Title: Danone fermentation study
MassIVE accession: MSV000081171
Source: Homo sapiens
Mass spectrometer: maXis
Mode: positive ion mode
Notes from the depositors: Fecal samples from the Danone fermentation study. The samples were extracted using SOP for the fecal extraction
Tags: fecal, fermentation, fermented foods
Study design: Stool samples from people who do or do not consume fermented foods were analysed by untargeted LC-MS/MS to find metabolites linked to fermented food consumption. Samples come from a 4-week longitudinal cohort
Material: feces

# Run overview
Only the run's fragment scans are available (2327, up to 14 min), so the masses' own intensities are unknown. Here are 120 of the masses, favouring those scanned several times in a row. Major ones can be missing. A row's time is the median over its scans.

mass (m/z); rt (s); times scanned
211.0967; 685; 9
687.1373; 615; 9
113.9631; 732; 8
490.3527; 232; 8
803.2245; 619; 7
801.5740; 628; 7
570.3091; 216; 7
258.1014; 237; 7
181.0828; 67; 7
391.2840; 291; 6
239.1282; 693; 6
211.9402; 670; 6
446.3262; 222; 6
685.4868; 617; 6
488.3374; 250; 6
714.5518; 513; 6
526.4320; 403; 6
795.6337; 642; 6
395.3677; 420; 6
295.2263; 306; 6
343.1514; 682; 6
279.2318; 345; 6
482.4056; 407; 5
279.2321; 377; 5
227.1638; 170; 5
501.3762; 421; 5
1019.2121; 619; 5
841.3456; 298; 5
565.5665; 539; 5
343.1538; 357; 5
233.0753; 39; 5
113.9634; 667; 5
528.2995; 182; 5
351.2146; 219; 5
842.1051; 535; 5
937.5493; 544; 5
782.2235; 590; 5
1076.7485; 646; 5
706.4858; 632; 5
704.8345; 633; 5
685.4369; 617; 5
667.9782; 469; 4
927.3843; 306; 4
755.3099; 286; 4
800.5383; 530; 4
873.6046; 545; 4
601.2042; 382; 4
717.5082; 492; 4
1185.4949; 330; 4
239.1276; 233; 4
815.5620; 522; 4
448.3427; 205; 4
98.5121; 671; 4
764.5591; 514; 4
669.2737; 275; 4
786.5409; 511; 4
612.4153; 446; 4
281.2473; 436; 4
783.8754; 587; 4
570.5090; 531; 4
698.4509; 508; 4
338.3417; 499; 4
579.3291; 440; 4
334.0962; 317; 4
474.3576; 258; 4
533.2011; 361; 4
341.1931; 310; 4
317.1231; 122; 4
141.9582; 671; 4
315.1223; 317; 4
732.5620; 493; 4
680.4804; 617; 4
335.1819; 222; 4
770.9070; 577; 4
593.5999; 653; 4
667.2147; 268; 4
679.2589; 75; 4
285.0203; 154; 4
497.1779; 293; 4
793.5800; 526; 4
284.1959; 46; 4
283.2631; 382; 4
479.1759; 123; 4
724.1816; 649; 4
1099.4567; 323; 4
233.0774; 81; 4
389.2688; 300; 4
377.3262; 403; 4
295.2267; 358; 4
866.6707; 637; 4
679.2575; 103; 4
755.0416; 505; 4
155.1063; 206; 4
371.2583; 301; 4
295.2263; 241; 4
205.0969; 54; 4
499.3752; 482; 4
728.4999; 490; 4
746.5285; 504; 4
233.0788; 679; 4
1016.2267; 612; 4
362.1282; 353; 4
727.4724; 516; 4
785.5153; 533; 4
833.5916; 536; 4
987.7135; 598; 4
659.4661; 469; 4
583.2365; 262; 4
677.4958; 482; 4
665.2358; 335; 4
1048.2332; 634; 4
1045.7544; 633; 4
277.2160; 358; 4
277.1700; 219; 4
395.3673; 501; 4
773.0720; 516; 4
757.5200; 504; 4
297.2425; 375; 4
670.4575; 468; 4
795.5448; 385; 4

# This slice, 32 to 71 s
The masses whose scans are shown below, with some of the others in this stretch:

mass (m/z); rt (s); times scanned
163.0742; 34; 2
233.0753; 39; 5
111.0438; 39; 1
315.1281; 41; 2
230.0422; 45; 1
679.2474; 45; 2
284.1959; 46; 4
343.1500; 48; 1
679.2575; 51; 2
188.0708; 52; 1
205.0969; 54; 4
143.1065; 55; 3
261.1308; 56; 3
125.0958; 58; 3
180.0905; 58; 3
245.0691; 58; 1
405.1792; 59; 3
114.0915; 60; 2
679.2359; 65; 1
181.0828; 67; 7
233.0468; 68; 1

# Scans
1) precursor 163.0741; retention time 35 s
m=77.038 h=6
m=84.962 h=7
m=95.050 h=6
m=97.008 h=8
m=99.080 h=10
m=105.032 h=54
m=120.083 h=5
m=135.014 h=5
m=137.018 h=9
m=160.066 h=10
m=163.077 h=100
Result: Low-mass fragments fit 95.050 C6H7O+, 77.038 C6H5+.

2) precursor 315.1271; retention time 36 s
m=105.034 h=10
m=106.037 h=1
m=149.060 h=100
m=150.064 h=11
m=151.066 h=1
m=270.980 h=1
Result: Tentative formulas, best first: C11H23O10+ 0.10.

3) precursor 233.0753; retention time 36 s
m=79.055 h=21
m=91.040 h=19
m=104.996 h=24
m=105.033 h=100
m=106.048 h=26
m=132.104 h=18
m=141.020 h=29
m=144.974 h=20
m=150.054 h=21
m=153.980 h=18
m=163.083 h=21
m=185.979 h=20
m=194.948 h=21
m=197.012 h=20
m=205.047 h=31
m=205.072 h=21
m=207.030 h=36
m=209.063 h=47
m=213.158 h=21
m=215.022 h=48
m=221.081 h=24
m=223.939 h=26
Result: Low-mass fragments fit 91.040 C3H7O3+, 79.055 C6H7+.

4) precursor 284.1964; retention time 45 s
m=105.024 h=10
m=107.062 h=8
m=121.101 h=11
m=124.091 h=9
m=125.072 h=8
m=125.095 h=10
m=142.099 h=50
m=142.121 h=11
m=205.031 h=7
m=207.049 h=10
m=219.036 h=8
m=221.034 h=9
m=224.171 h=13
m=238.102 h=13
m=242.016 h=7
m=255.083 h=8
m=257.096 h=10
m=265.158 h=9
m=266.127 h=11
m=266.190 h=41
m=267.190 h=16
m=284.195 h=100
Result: Best ion formula, uncertain: C14H26N3O3+.

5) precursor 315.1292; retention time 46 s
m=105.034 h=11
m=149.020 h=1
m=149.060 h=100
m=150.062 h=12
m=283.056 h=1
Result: Tentative formulas, best first: C11H23O10+ 0.21.

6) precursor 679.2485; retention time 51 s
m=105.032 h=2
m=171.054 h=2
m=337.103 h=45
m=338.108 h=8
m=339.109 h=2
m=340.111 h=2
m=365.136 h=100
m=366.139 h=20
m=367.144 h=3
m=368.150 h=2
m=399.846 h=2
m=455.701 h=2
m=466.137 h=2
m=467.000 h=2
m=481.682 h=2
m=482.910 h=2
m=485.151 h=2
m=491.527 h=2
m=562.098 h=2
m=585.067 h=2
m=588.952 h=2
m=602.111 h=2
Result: Tentative formulas, best first: C35H39N2O12+ 0.13.

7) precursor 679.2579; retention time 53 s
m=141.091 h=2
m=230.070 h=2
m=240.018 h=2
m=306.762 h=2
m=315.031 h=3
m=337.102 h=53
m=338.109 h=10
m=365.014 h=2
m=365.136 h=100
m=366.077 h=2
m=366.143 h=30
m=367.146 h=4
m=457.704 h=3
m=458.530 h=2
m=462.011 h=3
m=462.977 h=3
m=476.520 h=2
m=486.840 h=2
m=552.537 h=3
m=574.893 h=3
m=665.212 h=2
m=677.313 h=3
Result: Tentative formulas, best first: C31H44NaO15+ 0.16.

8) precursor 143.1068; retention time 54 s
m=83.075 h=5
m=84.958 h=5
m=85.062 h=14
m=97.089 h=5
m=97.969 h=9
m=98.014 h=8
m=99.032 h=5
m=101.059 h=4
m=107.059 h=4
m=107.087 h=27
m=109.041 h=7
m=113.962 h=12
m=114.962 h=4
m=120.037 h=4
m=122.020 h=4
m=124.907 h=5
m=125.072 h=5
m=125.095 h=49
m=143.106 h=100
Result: Ion formula C8H15O2+; adduct and structure open. A better scan would help confirm this.

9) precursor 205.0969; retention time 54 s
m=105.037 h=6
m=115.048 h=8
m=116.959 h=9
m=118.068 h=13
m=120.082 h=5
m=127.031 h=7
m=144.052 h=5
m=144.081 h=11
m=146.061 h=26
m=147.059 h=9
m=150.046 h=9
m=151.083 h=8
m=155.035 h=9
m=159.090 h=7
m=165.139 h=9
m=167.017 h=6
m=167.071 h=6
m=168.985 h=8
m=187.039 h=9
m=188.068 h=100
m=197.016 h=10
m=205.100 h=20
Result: C11H13N2O2+; most likely C11H12N2O2 as [M+H]+. No structure assigned.

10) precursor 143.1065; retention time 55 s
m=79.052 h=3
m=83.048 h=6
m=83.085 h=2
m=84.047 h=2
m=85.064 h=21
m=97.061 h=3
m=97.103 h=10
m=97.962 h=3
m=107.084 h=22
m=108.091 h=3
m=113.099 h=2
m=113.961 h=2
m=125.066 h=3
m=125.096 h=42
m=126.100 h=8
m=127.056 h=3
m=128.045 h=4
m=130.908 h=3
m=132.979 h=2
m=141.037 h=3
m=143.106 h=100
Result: Ion formula C8H15O2+; adduct and structure open. A better scan would help confirm this.

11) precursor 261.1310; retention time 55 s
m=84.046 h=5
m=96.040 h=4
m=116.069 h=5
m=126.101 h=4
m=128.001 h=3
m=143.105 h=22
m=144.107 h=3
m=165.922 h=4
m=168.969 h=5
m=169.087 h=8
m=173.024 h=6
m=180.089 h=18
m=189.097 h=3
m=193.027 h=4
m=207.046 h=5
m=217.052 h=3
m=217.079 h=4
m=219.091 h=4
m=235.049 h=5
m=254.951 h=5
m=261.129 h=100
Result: Best ion formula, uncertain: C10H22NaO6+. This ion alone may not settle the call.

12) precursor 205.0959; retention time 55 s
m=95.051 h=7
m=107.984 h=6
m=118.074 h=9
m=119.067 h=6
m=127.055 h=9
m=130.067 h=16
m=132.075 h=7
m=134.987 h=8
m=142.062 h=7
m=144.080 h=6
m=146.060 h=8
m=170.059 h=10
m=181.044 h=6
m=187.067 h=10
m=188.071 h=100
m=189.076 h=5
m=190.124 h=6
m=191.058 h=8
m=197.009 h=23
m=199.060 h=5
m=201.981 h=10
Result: Best ion formula, uncertain: C11H13N2O2+.
Peaks:
  m/z 188.071 C11H10NO2+ (loss of NH3)
  m/z 146.060 C9H8NO+ (loss of C2H5NO)
  m/z 144.080 C10H10N+ (loss of CH3NO2)

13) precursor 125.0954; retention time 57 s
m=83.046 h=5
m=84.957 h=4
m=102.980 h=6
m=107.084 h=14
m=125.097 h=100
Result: Ion formula C8H13O+; adduct and structure open. A better scan would help confirm this.

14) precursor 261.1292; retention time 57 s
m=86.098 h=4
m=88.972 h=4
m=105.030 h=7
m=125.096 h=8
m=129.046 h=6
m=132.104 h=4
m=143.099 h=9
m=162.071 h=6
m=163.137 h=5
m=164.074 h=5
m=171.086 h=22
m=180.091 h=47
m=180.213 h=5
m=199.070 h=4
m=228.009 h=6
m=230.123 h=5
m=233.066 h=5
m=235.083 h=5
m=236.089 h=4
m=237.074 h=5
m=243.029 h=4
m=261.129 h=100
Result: Best ion formula, uncertain: C10H22NaO6+. This ion alone may not settle the call.

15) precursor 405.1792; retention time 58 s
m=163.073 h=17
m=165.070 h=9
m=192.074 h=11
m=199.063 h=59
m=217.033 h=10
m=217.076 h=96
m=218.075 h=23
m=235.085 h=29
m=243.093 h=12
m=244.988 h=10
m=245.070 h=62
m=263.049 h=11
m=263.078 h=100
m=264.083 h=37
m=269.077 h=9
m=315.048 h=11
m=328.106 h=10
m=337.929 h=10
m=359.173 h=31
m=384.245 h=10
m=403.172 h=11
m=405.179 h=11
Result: Best ion formula, uncertain: C22H26N2NaO4+. A better scan would help confirm this.
Peaks:
  m/z 359.173 C21H24N2NaO2+ (loss of CH2O2)
  m/z 269.077 C14H14NaO4+ (loss of C8H12N2)
  m/z 263.078 C14H12N2NaO2+ (loss of C8H14O2)
  m/z 245.070 C14H10N2NaO+ (loss of C8H16O3)
  m/z 235.085 C13H12N2NaO+ (loss of C9H14O3)
  m/z 217.076 C15H9N2+
  m/z 199.063 C12H9NO2+•
  m/z 165.070 C13H9+
  m/z 163.073 C8H12NaO2+

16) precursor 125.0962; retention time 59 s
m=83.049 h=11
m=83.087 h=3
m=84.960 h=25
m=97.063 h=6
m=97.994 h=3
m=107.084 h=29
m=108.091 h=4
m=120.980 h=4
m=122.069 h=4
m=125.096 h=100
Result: Ion formula C8H13O+; adduct and structure open. A better scan would help confirm this.

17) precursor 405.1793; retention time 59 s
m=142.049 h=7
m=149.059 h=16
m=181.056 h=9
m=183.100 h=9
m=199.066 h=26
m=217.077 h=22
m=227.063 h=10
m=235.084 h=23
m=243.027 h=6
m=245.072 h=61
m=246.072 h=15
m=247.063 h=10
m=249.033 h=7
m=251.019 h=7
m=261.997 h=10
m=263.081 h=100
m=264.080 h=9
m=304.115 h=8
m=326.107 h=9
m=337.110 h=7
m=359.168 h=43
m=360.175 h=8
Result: Best ion formula, uncertain: C22H26N2NaO4+. A better scan would help confirm this.

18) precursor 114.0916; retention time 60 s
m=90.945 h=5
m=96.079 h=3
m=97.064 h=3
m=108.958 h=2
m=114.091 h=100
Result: Best ion formula, uncertain: C6H12NO+.

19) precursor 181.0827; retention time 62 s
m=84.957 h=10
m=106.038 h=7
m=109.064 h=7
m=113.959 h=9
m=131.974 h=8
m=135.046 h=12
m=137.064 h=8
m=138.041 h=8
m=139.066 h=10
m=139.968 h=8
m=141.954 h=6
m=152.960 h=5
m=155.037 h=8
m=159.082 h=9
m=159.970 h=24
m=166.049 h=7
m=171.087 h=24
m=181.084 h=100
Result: Likely inorganic or metal-containing ion. A better scan would help confirm this.

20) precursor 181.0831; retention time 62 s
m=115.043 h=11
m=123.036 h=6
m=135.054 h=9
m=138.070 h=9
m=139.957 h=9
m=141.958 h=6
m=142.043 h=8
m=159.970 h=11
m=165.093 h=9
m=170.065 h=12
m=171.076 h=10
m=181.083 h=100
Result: Likely inorganic or metal-containing ion. A better scan would help confirm this.

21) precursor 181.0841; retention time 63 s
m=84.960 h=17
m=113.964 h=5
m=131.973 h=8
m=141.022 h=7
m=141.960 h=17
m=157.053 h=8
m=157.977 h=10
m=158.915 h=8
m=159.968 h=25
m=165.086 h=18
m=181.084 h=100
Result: Likely inorganic or metal-containing ion. A better scan would help confirm this.

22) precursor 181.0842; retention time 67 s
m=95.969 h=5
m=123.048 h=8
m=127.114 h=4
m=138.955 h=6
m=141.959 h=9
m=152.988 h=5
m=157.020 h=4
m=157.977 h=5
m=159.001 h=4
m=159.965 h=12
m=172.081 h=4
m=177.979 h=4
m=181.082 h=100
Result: Likely inorganic or metal-containing ion. A better scan would help confirm this.

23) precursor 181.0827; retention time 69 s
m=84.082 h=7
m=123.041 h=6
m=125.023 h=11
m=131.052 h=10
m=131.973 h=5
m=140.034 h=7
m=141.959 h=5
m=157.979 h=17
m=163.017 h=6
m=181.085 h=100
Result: Likely inorganic or metal-containing ion. A better scan would help confirm this.

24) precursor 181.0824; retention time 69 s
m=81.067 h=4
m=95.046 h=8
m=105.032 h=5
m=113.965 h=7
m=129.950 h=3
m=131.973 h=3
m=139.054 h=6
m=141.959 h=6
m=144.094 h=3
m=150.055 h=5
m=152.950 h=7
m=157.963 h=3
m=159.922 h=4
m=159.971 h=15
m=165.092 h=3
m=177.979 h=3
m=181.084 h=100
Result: Likely inorganic or metal-containing ion. A better scan would help confirm this.

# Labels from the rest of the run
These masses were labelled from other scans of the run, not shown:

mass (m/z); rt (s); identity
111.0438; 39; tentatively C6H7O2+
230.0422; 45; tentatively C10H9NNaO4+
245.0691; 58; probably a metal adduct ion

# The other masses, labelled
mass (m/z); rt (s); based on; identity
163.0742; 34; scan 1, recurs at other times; unknown (perhaps background, or a peak's tail)
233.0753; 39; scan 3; unknown
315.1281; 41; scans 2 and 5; unknown
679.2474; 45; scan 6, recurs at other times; unknown (perhaps background, or a peak's tail)
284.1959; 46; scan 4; tentatively C14H26N3O3+
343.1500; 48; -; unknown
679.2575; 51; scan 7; unknown
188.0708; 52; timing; probably [M+H-NH3]+ of the molecule that gives 205.0969 (C11H12N2O2)
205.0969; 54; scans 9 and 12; probably C11H12N2O2 [M+H]+
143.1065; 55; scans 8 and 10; probably C8H15O2+
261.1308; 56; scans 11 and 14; tentatively C10H22NaO6+
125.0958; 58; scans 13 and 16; probably C8H13O+
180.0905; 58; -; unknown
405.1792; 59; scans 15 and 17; tentatively C22H26N2NaO4+
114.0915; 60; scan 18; tentatively C6H12NO+
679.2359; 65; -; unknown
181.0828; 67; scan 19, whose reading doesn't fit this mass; unknown
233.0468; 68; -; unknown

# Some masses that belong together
- At 54 s, 2 masses probably come from one molecule, C11H12N2O2: 205.0969 [M+H]+ and 188.0708 [M+H-NH3]+.